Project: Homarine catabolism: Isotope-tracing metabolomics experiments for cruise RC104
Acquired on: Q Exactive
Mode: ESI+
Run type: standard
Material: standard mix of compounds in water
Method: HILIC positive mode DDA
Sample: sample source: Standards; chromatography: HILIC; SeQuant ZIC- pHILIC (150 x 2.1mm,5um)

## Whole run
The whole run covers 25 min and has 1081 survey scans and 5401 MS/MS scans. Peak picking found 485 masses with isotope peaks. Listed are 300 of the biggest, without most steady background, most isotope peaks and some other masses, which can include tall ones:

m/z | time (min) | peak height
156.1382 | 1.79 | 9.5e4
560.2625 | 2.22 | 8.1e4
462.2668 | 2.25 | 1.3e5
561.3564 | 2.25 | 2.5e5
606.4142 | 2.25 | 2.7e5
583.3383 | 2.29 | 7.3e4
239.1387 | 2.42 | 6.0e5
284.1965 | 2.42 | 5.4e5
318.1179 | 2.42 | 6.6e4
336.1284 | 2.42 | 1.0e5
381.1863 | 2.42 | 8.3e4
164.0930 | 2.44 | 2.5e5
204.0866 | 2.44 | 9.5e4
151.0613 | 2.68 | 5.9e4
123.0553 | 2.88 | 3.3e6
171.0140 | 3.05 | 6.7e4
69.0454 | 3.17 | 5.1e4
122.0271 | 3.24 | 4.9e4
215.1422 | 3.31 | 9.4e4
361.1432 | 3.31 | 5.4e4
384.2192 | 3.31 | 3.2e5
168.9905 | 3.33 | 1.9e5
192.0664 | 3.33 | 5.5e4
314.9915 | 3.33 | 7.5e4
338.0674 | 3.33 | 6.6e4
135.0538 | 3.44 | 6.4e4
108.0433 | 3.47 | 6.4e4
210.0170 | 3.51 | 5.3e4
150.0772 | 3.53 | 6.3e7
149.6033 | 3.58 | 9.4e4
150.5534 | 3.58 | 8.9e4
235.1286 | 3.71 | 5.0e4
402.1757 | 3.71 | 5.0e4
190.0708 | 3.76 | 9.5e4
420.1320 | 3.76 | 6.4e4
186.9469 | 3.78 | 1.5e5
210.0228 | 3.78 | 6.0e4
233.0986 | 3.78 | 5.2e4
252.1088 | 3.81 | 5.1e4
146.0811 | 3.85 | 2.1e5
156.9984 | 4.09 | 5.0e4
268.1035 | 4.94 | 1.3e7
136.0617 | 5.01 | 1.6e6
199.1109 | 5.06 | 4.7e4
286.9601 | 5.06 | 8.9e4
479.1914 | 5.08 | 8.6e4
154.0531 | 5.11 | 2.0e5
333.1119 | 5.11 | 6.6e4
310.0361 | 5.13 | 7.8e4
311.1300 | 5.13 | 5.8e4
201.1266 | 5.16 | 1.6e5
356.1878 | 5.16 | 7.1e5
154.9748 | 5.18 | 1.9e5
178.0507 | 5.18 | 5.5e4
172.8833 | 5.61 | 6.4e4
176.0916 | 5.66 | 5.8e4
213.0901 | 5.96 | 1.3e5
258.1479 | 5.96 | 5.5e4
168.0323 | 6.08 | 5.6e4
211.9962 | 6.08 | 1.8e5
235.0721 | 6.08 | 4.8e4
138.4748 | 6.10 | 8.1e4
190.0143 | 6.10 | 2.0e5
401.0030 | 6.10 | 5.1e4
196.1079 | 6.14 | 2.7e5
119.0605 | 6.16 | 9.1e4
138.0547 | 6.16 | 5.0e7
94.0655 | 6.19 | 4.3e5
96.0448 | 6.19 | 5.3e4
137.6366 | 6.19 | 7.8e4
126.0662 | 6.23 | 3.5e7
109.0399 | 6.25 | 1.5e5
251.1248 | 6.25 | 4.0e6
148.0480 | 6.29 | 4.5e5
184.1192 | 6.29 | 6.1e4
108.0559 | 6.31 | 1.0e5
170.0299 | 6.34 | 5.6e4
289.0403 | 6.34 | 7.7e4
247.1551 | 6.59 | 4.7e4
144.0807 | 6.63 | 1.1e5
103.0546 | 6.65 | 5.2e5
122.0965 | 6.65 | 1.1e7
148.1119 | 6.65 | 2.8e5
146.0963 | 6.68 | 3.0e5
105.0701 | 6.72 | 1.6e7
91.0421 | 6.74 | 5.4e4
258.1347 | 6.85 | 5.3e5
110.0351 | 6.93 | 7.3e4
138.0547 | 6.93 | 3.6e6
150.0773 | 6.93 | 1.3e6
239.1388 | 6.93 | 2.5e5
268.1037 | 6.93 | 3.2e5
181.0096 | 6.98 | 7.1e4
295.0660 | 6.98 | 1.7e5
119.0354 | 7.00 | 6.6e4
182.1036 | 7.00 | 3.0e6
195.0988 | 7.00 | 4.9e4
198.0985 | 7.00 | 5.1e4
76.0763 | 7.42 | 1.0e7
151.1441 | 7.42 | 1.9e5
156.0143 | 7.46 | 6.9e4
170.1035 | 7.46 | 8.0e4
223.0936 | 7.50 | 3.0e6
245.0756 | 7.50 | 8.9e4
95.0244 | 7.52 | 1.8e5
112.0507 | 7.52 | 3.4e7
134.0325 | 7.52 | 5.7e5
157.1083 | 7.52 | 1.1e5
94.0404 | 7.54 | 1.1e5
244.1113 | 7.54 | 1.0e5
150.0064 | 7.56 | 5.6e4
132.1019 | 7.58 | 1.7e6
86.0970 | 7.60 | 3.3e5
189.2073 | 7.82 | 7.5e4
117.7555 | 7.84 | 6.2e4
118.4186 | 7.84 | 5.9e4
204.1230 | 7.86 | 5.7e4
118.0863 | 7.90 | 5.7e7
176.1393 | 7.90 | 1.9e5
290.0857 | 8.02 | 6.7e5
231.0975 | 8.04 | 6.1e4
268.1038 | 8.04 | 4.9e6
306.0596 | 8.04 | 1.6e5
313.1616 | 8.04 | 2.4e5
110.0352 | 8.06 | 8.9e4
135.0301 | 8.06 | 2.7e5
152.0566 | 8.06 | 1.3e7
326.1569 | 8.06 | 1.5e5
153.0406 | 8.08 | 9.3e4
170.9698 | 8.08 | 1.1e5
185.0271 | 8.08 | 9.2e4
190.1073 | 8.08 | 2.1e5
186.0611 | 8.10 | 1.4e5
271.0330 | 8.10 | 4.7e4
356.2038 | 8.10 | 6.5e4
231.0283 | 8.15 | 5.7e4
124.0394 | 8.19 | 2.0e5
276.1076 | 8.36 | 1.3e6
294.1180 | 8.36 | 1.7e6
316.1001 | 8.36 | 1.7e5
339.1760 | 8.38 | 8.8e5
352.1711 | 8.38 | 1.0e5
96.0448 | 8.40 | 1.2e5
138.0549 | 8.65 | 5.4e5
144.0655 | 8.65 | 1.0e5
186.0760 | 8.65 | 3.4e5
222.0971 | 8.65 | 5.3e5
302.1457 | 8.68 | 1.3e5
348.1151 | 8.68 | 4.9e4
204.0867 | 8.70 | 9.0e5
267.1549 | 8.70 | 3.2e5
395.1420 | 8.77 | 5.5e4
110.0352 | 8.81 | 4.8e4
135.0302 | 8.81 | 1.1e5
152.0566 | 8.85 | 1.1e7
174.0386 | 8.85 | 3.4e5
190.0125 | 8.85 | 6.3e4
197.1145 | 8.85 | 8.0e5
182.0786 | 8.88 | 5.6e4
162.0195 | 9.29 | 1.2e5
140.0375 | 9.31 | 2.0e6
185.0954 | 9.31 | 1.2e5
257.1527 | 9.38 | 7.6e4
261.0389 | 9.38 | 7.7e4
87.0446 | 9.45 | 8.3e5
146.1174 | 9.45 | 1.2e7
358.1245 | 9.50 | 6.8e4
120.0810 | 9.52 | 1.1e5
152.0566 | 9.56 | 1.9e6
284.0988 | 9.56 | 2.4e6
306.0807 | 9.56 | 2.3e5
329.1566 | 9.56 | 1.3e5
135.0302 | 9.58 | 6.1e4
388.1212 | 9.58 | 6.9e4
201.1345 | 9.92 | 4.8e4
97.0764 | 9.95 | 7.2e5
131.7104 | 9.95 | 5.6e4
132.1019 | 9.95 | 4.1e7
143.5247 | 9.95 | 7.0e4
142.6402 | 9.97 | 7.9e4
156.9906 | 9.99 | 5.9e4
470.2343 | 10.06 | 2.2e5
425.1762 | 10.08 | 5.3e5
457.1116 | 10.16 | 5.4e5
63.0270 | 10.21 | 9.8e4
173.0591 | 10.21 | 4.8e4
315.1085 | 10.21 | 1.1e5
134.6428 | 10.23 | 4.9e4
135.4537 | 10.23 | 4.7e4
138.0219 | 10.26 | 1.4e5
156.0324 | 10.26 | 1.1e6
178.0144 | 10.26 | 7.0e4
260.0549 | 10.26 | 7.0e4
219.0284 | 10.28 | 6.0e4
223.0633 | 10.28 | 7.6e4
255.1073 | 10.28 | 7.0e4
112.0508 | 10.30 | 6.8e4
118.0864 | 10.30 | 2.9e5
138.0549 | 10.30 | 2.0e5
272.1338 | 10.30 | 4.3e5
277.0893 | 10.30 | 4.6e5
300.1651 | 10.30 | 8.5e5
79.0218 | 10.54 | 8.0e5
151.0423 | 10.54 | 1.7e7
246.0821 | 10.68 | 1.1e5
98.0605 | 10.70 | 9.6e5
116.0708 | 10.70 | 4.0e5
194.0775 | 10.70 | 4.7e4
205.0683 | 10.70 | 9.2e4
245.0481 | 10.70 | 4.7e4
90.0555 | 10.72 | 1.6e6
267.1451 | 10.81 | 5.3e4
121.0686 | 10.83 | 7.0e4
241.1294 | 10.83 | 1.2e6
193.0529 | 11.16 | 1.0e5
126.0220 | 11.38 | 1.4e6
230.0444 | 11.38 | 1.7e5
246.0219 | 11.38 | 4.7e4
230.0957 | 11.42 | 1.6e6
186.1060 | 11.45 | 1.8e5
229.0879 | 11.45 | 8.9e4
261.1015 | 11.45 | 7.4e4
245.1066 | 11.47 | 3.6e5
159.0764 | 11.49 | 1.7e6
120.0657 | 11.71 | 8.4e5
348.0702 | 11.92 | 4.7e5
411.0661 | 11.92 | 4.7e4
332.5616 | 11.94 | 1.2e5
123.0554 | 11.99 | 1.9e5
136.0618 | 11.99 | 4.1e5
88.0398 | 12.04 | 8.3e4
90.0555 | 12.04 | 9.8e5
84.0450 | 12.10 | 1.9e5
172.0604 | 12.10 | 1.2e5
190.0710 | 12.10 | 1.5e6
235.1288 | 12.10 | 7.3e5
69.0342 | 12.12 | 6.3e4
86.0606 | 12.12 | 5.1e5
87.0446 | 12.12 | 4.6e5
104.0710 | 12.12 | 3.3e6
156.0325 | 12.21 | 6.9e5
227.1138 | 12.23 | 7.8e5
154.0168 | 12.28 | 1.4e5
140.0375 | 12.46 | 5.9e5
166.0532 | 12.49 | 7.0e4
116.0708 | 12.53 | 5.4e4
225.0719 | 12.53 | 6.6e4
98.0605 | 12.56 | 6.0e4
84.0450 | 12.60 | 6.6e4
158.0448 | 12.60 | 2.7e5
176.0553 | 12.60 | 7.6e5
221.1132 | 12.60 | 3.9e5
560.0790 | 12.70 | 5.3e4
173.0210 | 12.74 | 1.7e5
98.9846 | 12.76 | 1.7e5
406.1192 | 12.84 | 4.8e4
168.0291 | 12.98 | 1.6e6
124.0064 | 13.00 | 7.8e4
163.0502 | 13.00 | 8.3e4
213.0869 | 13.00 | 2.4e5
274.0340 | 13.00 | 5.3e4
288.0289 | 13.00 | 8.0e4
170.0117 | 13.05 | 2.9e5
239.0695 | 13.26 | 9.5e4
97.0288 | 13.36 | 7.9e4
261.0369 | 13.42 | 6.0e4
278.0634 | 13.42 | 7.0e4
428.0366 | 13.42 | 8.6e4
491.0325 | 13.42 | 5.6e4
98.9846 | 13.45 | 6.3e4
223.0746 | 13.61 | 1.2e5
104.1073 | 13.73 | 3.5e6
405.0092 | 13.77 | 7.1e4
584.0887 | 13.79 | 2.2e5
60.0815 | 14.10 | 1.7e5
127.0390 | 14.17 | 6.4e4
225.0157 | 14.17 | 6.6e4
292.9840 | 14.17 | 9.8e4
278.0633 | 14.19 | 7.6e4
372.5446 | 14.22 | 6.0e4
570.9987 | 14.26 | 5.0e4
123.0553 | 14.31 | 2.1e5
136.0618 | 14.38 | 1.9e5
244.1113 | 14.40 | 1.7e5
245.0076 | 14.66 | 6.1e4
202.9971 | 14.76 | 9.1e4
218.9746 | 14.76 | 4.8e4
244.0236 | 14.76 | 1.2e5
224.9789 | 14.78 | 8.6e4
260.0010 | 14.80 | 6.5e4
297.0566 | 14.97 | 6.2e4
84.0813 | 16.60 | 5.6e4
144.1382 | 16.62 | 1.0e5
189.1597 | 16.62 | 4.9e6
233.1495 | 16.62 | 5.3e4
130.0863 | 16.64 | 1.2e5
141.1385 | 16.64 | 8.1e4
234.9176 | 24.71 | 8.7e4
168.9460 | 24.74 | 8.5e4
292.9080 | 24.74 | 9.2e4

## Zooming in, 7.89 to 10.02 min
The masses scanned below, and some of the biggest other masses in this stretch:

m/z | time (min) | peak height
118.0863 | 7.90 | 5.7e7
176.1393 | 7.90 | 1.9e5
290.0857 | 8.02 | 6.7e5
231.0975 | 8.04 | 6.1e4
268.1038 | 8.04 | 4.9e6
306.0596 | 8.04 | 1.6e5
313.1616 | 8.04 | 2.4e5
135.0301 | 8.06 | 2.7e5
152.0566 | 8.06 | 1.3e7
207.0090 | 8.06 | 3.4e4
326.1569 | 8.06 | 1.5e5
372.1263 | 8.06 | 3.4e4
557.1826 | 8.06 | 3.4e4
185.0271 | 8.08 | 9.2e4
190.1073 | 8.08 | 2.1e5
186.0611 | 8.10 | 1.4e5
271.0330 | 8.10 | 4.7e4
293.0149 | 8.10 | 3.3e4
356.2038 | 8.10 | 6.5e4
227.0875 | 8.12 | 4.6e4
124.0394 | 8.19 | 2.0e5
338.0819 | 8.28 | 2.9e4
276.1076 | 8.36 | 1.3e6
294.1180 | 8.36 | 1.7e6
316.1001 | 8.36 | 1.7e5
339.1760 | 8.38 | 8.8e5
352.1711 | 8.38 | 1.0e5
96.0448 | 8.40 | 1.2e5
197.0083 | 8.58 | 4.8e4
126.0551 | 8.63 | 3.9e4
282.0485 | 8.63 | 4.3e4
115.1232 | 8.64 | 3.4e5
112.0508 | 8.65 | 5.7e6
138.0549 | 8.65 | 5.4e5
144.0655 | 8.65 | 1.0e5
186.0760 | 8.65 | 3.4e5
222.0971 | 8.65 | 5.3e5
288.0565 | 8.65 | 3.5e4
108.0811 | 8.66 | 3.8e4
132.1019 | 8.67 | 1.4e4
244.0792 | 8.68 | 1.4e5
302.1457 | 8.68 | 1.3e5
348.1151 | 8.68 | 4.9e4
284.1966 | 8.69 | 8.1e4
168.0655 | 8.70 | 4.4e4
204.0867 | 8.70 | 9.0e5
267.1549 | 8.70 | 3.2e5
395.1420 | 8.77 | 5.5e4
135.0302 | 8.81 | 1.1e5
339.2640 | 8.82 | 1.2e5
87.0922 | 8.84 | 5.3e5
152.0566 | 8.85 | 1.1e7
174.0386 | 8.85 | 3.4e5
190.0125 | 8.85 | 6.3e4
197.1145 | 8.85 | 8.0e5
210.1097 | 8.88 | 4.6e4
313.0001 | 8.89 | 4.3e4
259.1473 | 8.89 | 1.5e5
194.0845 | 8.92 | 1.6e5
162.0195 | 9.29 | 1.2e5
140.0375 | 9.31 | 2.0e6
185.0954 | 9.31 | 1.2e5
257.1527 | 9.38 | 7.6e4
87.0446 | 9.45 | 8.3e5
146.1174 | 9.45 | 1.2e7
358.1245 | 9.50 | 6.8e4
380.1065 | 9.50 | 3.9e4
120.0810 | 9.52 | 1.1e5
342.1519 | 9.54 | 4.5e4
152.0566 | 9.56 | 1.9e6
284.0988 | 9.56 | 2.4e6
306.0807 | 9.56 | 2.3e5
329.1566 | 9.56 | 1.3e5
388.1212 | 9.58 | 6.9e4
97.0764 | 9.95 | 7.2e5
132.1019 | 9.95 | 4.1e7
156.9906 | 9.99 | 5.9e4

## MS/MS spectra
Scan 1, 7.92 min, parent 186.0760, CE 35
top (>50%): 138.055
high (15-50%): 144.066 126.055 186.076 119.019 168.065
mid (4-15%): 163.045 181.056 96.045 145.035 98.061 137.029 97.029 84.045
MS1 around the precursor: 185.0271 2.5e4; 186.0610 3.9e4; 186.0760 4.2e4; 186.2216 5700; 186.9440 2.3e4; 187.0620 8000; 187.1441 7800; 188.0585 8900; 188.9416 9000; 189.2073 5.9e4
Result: Ion formula C8H12NO4+; adduct and structure open.
Annotated peaks: 84.045 = C4H6NO+; 96.045 = C5H6NO+; 97.029 = C5H5O2+; 98.061 = C5H8NO+; 126.055 = C6H8NO2+; 138.055 = C7H8NO2+; 144.066 = C6H10NO3+; 168.065 = C8H10NO3+; 186.076 = C8H12NO4+ (precursor)

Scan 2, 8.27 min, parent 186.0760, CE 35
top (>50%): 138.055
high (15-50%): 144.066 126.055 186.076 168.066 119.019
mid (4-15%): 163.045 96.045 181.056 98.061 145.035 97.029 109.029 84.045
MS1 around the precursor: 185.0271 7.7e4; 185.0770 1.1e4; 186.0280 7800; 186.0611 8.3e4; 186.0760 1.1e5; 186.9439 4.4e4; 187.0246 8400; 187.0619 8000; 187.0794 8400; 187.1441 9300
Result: Ion formula C8H12NO4+; adduct and structure open. Possibly formed in the source.
Annotated peaks: 84.045 = C4H6NO+; 96.045 = C5H6NO+; 97.029 = C5H5O2+; 98.061 = C5H8NO+; 109.029 = C6H5O2+; 126.055 = C6H8NO2+; 138.055 = C7H8NO2+; 144.066 = C6H10NO3+; 168.066 = C8H10NO3+; 186.076 = C8H12NO4+ (precursor)

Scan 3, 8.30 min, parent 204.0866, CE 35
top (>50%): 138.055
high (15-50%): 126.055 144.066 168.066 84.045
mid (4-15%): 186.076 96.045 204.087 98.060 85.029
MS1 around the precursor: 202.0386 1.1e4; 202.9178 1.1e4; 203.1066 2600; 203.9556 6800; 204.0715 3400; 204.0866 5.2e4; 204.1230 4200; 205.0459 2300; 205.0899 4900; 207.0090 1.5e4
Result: Ion formula C8H14NO5+; adduct and structure open.
Annotated peaks: 84.045 = C4H6NO+; 85.029 = C4H5O2+; 96.045 = C5H6NO+; 98.060 = C5H8NO+; 126.055 = C6H8NO2+; 138.055 = C7H8NO2+; 144.066 = C6H10NO3+; 168.066 = C8H10NO3+; 186.076 = C8H12NO4+; 204.087 = C8H14NO5+ (precursor)

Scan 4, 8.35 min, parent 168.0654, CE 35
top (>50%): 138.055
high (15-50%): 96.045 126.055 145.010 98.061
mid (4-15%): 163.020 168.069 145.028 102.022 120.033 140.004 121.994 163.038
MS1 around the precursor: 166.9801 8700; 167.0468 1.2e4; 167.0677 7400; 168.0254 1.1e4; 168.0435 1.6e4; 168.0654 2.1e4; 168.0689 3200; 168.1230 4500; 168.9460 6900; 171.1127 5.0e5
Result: Appears at about the same time as scan 3, and the two masses fit one molecule, C8H13NO5, as [M+H]+ there and [M+H-2H2O]+ here. So this ion is probably C8H10NO3+.
Annotated peaks: 96.045 = C5H6NO+; 98.061 = C5H8NO+; 126.055 = C6H8NO2+; 138.055 = C7H8NO2+

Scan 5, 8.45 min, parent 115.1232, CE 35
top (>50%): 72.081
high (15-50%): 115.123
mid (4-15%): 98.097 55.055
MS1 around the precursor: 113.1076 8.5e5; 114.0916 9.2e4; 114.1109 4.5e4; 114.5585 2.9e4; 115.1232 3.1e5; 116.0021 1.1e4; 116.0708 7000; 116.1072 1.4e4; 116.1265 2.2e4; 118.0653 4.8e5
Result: C6H15N2+; most likely C6H14N2 as [M+H]+. No structure assigned.
Annotated peaks: 55.055 = C4H7+; 72.081 = C4H10N+; 98.097 = C6H12N+; 115.123 = C6H15N2+ (precursor)
Candidates for C6H14N2 [M+H]+, with the chance of each: 2,4,5-trimethylimidazolidine, CC1NC(C)C(C)N1 0.05; 2-methyl-1,3-diazepane, CC1NCCCCN1 0.04; N'-ethenylbutane-1,4-diamine, C=CNCCCCN 0.04; 2-(aziridin-1-yl)-2-methylpropan-1-amine, CC(C)(CN)N1CC1 0.03; none of these 0.84

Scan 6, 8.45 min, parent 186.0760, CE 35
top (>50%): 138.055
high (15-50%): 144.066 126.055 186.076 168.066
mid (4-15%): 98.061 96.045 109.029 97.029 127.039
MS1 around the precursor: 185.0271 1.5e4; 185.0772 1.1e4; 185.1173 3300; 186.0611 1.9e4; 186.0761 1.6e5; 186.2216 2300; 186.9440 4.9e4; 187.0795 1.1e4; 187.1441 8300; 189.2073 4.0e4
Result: Comes out with scan 3, and together they fit one molecule, C8H13NO5, as [M+H]+ there and [M+H-H2O]+ here. The ion is then C8H12NO4+.
Annotated peaks: 96.045 = C5H6NO+; 97.029 = C5H5O2+; 98.061 = C5H8NO+; 109.029 = C6H5O2+; 126.055 = C6H8NO2+; 127.039 = C6H7O3+; 138.055 = C7H8NO2+; 144.066 = C6H10NO3+; 168.066 = C8H10NO3+; 186.076 = C8H12NO4+ (precursor)

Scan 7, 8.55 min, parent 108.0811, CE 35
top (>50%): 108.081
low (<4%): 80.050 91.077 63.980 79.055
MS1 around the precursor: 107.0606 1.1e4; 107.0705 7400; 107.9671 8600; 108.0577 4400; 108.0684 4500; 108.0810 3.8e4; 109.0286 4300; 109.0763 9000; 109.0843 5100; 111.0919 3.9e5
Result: Ion formula probably C7H10N+. Possibly formed in the source.
Annotated peaks: 79.055 = C6H7+; 80.050 = C5H6N+; 108.081 = C7H10N+ (precursor)

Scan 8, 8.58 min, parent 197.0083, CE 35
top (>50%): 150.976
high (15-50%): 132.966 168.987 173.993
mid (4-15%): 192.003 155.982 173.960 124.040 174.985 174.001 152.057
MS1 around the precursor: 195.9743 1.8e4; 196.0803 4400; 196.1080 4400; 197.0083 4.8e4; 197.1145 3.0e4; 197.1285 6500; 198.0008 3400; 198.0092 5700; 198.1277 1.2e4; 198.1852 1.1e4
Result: Likely inorganic or metal-containing ion.

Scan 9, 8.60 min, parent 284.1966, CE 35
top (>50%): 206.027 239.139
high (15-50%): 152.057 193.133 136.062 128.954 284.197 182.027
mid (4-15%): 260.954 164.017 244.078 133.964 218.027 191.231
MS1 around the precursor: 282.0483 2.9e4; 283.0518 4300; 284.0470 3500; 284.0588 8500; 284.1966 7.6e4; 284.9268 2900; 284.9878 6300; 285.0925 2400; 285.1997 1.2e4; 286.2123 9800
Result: Ion formula probably C14H26N3O3+. A better scan would help confirm this.

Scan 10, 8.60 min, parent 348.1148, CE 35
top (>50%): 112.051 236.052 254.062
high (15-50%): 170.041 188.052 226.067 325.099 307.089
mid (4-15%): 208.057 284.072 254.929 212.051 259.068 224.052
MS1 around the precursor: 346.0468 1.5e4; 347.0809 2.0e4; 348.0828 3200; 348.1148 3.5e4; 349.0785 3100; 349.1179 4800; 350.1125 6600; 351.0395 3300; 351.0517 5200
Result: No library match. Candidate ion formulas, none certain: C11H18N5O8+, score 0.78. The first would be C11H17N5O8 as [M+H]+. Assuming C11H18N5O8+: fragments: 307.089 C9H15N4O8+, 259.068 C8H11N4O6+, 254.062 C6H12N3O8+, 236.052 C6H10N3O7+, 226.067 C5H12N3O7+, 224.052 C5H10N3O7+, 212.051 C4H10N3O7+, 208.057 C5H10N3O6+, 112.051 C4H6N3O+.

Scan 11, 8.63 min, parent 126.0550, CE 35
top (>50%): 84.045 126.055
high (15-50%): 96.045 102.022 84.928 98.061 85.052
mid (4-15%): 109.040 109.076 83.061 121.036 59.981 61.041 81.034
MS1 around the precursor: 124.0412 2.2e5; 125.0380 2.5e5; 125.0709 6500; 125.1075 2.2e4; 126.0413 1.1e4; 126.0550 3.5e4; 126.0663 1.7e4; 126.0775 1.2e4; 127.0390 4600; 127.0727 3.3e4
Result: This mass peaks at the same time as that of scan 3, whose fragments include this mass, so it may be a piece formed before the scan. From this scan alone: Ion formula C6H8NO2+; adduct and structure open. Possibly formed in the source.
Annotated peaks: 81.034 = C5H5O+; 84.045 = C4H6NO+; 96.045 = C5H6NO+; 98.061 = C5H8NO+; 126.055 = C6H8NO2+ (precursor)

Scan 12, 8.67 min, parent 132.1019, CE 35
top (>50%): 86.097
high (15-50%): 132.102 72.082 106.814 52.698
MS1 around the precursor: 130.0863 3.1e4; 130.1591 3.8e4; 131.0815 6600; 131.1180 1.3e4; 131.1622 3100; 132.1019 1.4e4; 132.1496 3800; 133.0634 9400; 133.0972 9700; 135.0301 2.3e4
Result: [M+H]+ of C6H13NO2; a weak lead is Leucine, CC(C)CC(N)C(=O)O or something close to it.
Annotated peaks: 72.082 = C4H10N+; 86.097 = C5H12N+; 132.102 = C6H14NO2+ (precursor)

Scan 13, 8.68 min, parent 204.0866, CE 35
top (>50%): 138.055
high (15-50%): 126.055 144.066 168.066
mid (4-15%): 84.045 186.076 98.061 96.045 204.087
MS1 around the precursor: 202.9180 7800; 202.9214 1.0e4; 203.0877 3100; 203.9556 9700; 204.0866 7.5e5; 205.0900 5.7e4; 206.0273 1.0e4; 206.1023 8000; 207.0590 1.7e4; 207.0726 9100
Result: Ion formula C8H14NO5+; adduct and structure open.
Annotated peaks: 84.045 = C4H6NO+; 96.045 = C5H6NO+; 98.061 = C5H8NO+; 126.055 = C6H8NO2+; 138.055 = C7H8NO2+; 144.066 = C6H10NO3+; 168.066 = C8H10NO3+; 186.076 = C8H12NO4+; 204.087 = C8H14NO5+ (precursor)

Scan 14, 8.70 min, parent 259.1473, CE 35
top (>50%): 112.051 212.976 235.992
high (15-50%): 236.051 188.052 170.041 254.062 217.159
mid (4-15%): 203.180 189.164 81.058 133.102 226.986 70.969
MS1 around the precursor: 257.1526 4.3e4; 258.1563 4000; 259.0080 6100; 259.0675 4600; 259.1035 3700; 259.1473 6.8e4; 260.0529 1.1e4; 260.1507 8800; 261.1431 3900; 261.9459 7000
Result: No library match. No formula scored well. By mass alone: 133.102 C10H13+.

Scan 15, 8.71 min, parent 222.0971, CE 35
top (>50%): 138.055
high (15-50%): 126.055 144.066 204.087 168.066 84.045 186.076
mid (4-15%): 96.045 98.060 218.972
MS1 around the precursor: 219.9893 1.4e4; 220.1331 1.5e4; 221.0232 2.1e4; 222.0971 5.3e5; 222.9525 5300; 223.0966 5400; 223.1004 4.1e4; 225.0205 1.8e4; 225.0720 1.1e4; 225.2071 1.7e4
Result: C8H15NO6, seen as [M+H]+. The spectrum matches N-acetylglucosamine, CC(O)=NC1C(O)OC(CO)C(O)C1O (MSI level 2). The isomer N-Acetyl-D-Mannosamine (CC(=O)NC(C=O)C(O)C(O)C(O)CO) fits about as well.
Annotated peaks: 84.045 = C4H6NO+; 96.045 = C5H6NO+; 98.060 = C5H8NO+; 126.055 = C6H8NO2+; 138.055 = C7H8NO2+; 144.066 = C6H10NO3+; 168.066 = C8H10NO3+; 186.076 = C8H12NO4+; 204.087 = C8H14NO5+

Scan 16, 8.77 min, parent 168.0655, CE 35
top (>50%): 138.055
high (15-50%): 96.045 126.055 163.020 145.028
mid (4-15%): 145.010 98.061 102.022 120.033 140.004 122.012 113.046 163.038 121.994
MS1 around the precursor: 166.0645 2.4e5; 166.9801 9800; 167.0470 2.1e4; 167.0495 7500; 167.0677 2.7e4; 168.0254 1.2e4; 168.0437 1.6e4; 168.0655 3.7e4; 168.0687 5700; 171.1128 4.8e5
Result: Elutes with scan 15, whose fragments include this mass, so it may be a piece formed before the scan. Without that clue: Ion formula C8H10NO3+; adduct and structure open. Another ion of the same compound would help confirm this.
Annotated peaks: 96.045 = C5H6NO+; 98.061 = C5H8NO+; 126.055 = C6H8NO2+; 138.055 = C7H8NO2+

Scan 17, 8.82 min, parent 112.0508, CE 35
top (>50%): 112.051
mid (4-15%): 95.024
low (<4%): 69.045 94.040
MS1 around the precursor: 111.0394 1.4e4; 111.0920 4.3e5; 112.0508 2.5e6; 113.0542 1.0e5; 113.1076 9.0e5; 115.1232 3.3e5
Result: Likely Cytosine, N=c1ccnc(O)[nH]1 or a close isomer (C4H5N3O, [M+H]+).
Annotated peaks: 69.045 = C3H5N2+; 94.040 = C4H4N3+; 95.024 = C4H3N2O+; 112.051 = C4H6N3O+ (precursor)
Candidates for C4H5N3O [M+H]+, with the chance of each: Cytosine, N=c1ccnc(O)[nH]1 0.45; none of these 0.55

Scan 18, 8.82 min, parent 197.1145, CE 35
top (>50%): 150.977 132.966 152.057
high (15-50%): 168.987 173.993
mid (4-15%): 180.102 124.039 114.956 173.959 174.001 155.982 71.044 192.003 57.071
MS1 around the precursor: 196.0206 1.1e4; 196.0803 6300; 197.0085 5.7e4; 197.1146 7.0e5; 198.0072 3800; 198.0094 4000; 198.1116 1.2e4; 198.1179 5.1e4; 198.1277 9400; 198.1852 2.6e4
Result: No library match. No formula scored well. Neutral losses: C2H7N to 152.057. By mass alone: 124.039 C6H6NO2+.

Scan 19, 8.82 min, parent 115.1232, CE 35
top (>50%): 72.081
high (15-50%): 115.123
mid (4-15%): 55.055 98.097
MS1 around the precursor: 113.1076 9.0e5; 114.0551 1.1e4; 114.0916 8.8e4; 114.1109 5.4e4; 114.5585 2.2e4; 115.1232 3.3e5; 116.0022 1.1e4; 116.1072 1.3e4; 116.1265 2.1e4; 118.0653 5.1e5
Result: C6H15N2+; most likely C6H14N2 as [M+H]+. No structure assigned.
Annotated peaks: 55.055 = C4H7+; 72.081 = C4H10N+; 98.097 = C6H12N+; 115.123 = C6H15N2+ (precursor)
Candidates for C6H14N2 [M+H]+, with the chance of each: 2,4,5-trimethylimidazolidine, CC1NC(C)C(C)N1 0.05; 2-methyl-1,3-diazepane, CC1NCCCCN1 0.04; N'-ethenylbutane-1,4-diamine, C=CNCCCCN 0.04; 2-(aziridin-1-yl)-2-methylpropan-1-amine, CC(C)(CN)N1CC1 0.03; none of these 0.84

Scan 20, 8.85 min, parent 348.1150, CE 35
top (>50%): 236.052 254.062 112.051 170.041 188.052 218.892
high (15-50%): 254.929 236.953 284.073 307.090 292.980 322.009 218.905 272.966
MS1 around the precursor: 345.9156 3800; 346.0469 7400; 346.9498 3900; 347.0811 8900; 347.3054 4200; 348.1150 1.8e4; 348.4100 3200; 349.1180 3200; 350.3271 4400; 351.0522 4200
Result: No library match. Candidate ion formulas, none certain: C17H16F2N3O3+, score 0.21; C11H18N5O8+, score 0.18. By mass alone: 112.051 C4H6N3O+.

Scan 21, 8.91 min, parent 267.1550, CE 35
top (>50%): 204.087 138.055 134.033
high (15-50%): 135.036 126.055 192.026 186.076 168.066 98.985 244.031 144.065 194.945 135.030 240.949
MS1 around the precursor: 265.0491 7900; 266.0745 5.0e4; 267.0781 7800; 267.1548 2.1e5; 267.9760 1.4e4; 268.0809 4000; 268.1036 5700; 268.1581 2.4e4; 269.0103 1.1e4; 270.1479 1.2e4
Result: C10H23N2O6+; most likely C10H19NO6 as [M+NH4]+. No structure assigned.
Annotated peaks: 126.055 = C6H8NO2+; 135.030 = C4H7O5+; 138.055 = C7H8NO2+; 144.065 = C6H10NO3+; 168.066 = C8H10NO3+; 186.076 = C8H12NO4+; 204.087 = C8H14NO5+
Candidates for C10H19NO6 [M+NH4]+, with the chance of each: CCOC1OC(CO)C(O)C(O)C1NC(C)=O 0.28; none of these 0.72

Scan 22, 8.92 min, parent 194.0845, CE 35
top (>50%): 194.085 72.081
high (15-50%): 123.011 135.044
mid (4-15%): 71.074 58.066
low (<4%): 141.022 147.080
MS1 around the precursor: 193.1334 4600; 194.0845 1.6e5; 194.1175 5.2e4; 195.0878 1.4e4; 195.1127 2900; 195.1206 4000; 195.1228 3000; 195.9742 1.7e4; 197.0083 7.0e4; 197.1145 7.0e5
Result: Ion formula probably C7H16NO3S+.
Annotated peaks: 58.066 = C3H8N+; 72.081 = C4H10N+; 123.011 = C3H7O3S+; 194.085 = C7H16NO3S+ (precursor)

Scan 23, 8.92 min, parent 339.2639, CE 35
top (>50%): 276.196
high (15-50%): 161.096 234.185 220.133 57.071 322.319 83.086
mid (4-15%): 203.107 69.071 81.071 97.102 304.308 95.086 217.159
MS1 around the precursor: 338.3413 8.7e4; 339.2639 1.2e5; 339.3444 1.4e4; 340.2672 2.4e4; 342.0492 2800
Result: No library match. No formula scored well. By mass alone: 97.102 C7H13+, 95.086 C7H11+, 83.086 C6H11+.

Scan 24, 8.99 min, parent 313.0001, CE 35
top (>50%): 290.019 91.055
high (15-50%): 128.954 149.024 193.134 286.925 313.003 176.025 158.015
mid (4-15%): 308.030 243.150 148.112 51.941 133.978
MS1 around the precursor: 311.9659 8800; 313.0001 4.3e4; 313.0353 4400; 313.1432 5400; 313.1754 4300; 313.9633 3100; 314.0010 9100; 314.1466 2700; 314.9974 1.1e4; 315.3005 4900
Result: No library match. No formula scored well. By mass alone: 91.055 C7H7+. Often a marker: 91.055 (benzyl or tropylium); isomers are possible.

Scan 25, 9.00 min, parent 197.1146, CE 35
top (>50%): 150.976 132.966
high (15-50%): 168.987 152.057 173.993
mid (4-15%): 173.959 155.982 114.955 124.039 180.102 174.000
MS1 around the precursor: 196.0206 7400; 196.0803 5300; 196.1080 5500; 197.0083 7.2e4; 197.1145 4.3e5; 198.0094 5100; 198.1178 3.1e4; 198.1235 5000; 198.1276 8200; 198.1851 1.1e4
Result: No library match. No formula scored well. Neutral losses: C2H7N to 152.057. By mass alone: 124.039 C6H6NO2+.

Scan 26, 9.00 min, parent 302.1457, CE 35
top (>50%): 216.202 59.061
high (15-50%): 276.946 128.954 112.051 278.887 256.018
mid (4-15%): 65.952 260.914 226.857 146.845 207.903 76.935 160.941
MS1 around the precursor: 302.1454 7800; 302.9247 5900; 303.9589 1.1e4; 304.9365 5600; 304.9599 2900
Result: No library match. No formula scored well. By mass alone: 112.051 C4H6N3O+.

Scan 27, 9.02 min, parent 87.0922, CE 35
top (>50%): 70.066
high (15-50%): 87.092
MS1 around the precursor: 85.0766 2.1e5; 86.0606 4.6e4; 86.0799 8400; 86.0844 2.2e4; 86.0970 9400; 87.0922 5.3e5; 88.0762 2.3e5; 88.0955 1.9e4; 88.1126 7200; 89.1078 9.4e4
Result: C4H11N2+; most likely C4H10N2 as [M+H]+. No structure assigned.
Annotated peaks: 70.066 = C4H8N+; 87.092 = C4H11N2+ (precursor)
Candidates for C4H10N2 [M+H]+, with the chance of each: 2-methylprop-1-ene-1,1-diamine, CC(C)=C(N)N 0.11; 1-imino-2-methylpropan-2-amine, CC(C)(N)C=N 0.04; but-3-ene-1,1-diamine, C=CCC(N)N 0.04; 2-(methylideneamino)propan-2-amine, C=NC(C)(C)N 0.04; pyrrolidin-3-amine, NC1CCNC1 0.03; none of these 0.74

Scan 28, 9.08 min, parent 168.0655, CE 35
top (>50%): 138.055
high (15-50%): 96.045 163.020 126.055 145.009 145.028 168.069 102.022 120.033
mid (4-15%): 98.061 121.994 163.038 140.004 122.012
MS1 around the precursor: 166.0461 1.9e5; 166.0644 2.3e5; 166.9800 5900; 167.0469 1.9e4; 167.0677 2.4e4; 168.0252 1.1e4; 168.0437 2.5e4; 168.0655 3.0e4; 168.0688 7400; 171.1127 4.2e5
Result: This mass peaks at the same time as that of scan 15, whose fragments include this mass, so it may be a piece broken off in the ion source. Going by this scan only: Ion formula probably C8H10NO3+. A better scan would help confirm this. The spectrum may be mixed.
Annotated peaks: 96.045 = C5H6NO+; 98.061 = C5H8NO+; 126.055 = C6H8NO2+; 138.055 = C7H8NO2+

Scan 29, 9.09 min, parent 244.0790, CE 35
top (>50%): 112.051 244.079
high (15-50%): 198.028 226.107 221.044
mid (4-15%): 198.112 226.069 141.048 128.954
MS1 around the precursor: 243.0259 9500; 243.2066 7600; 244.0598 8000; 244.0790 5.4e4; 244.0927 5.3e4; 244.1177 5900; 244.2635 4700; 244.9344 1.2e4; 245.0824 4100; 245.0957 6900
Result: This mass peaks at the same time as that of scan 15, and the two masses fit one molecule, C8H15NO6, as [M+H]+ there and [M+Na]+ here. That would make the ion C8H15NNaO6+.

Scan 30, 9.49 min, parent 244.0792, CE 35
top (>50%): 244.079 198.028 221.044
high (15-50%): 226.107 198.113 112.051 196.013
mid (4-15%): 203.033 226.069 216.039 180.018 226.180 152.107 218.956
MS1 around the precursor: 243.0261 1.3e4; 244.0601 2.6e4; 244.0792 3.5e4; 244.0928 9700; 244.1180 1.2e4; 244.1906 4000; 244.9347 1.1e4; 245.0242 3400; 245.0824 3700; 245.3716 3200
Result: This mass peaks at the same time as that of scan 15, and together they fit one molecule, C8H15NO6, as [M+H]+ there and [M+Na]+ here. That would make the ion C8H15NNaO6+.

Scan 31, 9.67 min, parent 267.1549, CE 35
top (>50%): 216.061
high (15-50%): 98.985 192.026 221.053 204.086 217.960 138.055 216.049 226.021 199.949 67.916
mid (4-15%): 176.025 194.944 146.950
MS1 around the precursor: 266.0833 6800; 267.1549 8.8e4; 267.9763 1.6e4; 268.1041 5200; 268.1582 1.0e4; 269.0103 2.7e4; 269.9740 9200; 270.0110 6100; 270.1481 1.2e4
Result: Ion formula C10H23N2O6+; adduct and structure open. A better scan would help confirm this. Much of the strong signal is not assigned to this ion.

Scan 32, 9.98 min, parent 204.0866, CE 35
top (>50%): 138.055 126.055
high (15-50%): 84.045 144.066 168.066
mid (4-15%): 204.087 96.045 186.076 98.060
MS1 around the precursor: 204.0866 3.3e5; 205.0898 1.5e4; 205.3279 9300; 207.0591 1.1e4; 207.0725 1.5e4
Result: This mass peaks at the same time as that of scan 15, and together they fit one molecule, C8H15NO6, as [M+H]+ there and [M+H-H2O]+ here. The ion is then C8H14NO5+.
Annotated peaks: 84.045 = C4H6NO+; 96.045 = C5H6NO+; 98.060 = C5H8NO+; 126.055 = C6H8NO2+; 138.055 = C7H8NO2+; 144.066 = C6H10NO3+; 168.066 = C8H10NO3+; 186.076 = C8H12NO4+; 204.087 = C8H14NO5+ (precursor)

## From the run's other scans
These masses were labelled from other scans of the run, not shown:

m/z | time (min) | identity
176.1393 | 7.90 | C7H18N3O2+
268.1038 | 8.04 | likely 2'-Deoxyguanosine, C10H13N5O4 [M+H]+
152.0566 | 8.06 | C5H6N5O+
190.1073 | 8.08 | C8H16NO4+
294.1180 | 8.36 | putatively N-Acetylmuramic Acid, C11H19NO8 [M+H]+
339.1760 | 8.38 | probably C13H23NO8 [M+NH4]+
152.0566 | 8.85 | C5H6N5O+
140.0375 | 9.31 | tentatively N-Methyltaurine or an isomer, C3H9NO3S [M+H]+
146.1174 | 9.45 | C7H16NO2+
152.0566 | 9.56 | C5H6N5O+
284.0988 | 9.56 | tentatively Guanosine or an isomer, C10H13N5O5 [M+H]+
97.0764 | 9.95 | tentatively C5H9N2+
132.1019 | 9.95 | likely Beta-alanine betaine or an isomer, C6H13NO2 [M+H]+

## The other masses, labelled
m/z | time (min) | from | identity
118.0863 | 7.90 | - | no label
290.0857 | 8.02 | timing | probably [M+Na]+ of the molecule that gives 268.1038 (likely 2'-Deoxyguanosine)
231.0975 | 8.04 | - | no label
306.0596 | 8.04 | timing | probably [M+K]+ of the molecule that gives 268.1038 (likely 2'-Deoxyguanosine)
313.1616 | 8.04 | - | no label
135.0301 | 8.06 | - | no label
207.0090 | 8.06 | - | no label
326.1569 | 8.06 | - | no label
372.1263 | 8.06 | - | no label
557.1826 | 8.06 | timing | probably [2M+Na]+ of the molecule that gives 268.1038 (likely 2'-Deoxyguanosine)
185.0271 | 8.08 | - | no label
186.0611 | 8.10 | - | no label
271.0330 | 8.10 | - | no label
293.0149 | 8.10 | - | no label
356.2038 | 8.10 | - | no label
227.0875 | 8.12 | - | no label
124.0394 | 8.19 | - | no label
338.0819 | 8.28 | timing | probably [M+2Na-H]+ of the molecule that gives 294.1180 (putatively N-Acetylmuramic Acid)
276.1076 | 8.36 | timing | probably [M+H-H2O]+ of the molecule that gives 294.1180 (putatively N-Acetylmuramic Acid)
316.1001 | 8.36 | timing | probably [M+Na]+ of the molecule that gives 294.1180 (putatively N-Acetylmuramic Acid)
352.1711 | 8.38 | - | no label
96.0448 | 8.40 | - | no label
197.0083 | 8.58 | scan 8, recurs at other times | probably an inorganic or metal-containing ion (perhaps background, or a peak's tail)
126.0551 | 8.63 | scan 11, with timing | C6H8NO2+, probably an in-source fragment of the molecule that gives 222.0971 (putatively N-acetylglucosamine or an isomer)
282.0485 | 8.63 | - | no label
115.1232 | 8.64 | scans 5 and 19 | probably C6H14N2 [M+H]+
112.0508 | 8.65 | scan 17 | likely Cytosine or an isomer, C4H5N3O [M+H]+
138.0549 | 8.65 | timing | probably an in-source fragment of the molecule that gives 222.0971 (putatively N-acetylglucosamine or an isomer)
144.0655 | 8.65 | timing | probably an in-source fragment of the molecule that gives 222.0971 (putatively N-acetylglucosamine or an isomer)
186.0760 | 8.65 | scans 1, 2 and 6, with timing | probably [M+H-2H2O]+ of the molecule that gives 222.0971 (putatively N-acetylglucosamine or an isomer)
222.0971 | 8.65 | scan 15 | putatively N-acetylglucosamine or an isomer, C8H15NO6 [M+H]+
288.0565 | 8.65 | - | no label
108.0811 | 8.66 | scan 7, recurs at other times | tentatively C7H10N+ (perhaps background, or a peak's tail)
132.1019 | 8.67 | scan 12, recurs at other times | tentatively Leucine or an isomer, C6H13NO2 [M+H]+ (perhaps background, or a peak's tail)
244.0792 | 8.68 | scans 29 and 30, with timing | probably [M+Na]+ of the molecule that gives 222.0971 (putatively N-acetylglucosamine or an isomer)
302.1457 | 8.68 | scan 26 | no label
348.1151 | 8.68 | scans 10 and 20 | no label
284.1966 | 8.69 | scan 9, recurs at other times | tentatively C14H26N3O3+ (perhaps background, or a peak's tail)
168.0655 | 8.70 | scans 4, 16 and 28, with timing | C8H10NO3+, probably an in-source fragment of the molecule that gives 222.0971 (putatively N-acetylglucosamine or an isomer)
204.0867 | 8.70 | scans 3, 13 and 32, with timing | probably [M+H-H2O]+ of the molecule that gives 222.0971 (putatively N-acetylglucosamine or an isomer)
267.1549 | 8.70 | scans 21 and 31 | probably C10H19NO6 [M+NH4]+
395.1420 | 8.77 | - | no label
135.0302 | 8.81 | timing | probably [M+H-NH3]+ of the molecule that gives 152.0566 (C5H5N5O)
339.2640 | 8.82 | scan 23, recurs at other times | no label (perhaps background, or a peak's tail)
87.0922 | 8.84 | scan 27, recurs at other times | probably C4H10N2 [M+H]+ (perhaps background, or a peak's tail)
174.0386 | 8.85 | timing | probably [M+Na]+ of the molecule that gives 152.0566 (C5H5N5O)
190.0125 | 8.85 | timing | probably [M+K]+ of the molecule that gives 152.0566 (C5H5N5O)
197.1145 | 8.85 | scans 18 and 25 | no label
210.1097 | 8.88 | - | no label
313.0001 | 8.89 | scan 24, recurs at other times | no label (perhaps background, or a peak's tail)
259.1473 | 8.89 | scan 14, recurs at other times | no label (perhaps background, or a peak's tail)
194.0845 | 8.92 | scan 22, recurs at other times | tentatively C7H16NO3S+ (perhaps background, or a peak's tail)
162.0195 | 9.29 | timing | probably [M+Na]+ of the molecule that gives 140.0375 (tentatively N-Methyltaurine or an isomer)
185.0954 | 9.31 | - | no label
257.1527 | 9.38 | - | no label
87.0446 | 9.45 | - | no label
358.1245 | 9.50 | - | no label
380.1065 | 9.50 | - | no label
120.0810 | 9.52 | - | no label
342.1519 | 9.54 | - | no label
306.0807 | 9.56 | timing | probably [M+Na]+ of the molecule that gives 284.0988 (tentatively Guanosine or an isomer)
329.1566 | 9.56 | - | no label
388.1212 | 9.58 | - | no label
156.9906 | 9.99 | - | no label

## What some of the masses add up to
- At 8.04 min, 4 masses probably come from one molecule, likely 2'-Deoxyguanosine (C10H13N5O4): 268.1038 [M+H]+, 290.0857 [M+Na]+, 306.0596 [M+K]+ and 557.1826 [2M+Na]+.
- At 8.36 min, 4 masses probably come from one molecule, putatively N-Acetylmuramic Acid (C11H19NO8): 294.1180 [M+H]+, 316.1001 [M+Na]+, 276.1076 [M+H-H2O]+ and 338.0819 [M+2Na-H]+.
- At 8.65 min, 8 masses probably come from one molecule, putatively N-acetylglucosamine or an isomer (C8H15NO6): 222.0971 [M+H]+, 244.0792 [M+Na]+, 204.0867 [M+H-H2O]+, 186.0760 [M+H-2H2O]+, 126.0551 fragment, 138.0549 fragment, 144.0655 fragment and 168.0655 fragment.
- At 8.85 min, 4 masses probably come from one molecule, C5H5N5O: 152.0566 [M+H]+, 174.0386 [M+Na]+, 190.0125 [M+K]+ and 135.0302 [M+H-NH3]+.
- At 9.31 min, 2 masses probably come from one molecule, tentatively N-Methyltaurine or an isomer (C3H9NO3S): 140.0375 [M+H]+ and 162.0195 [M+Na]+.
- At 9.56 min, 2 masses probably come from one molecule, tentatively Guanosine or an isomer (C10H13N5O5): 284.0988 [M+H]+ and 306.0807 [M+Na]+.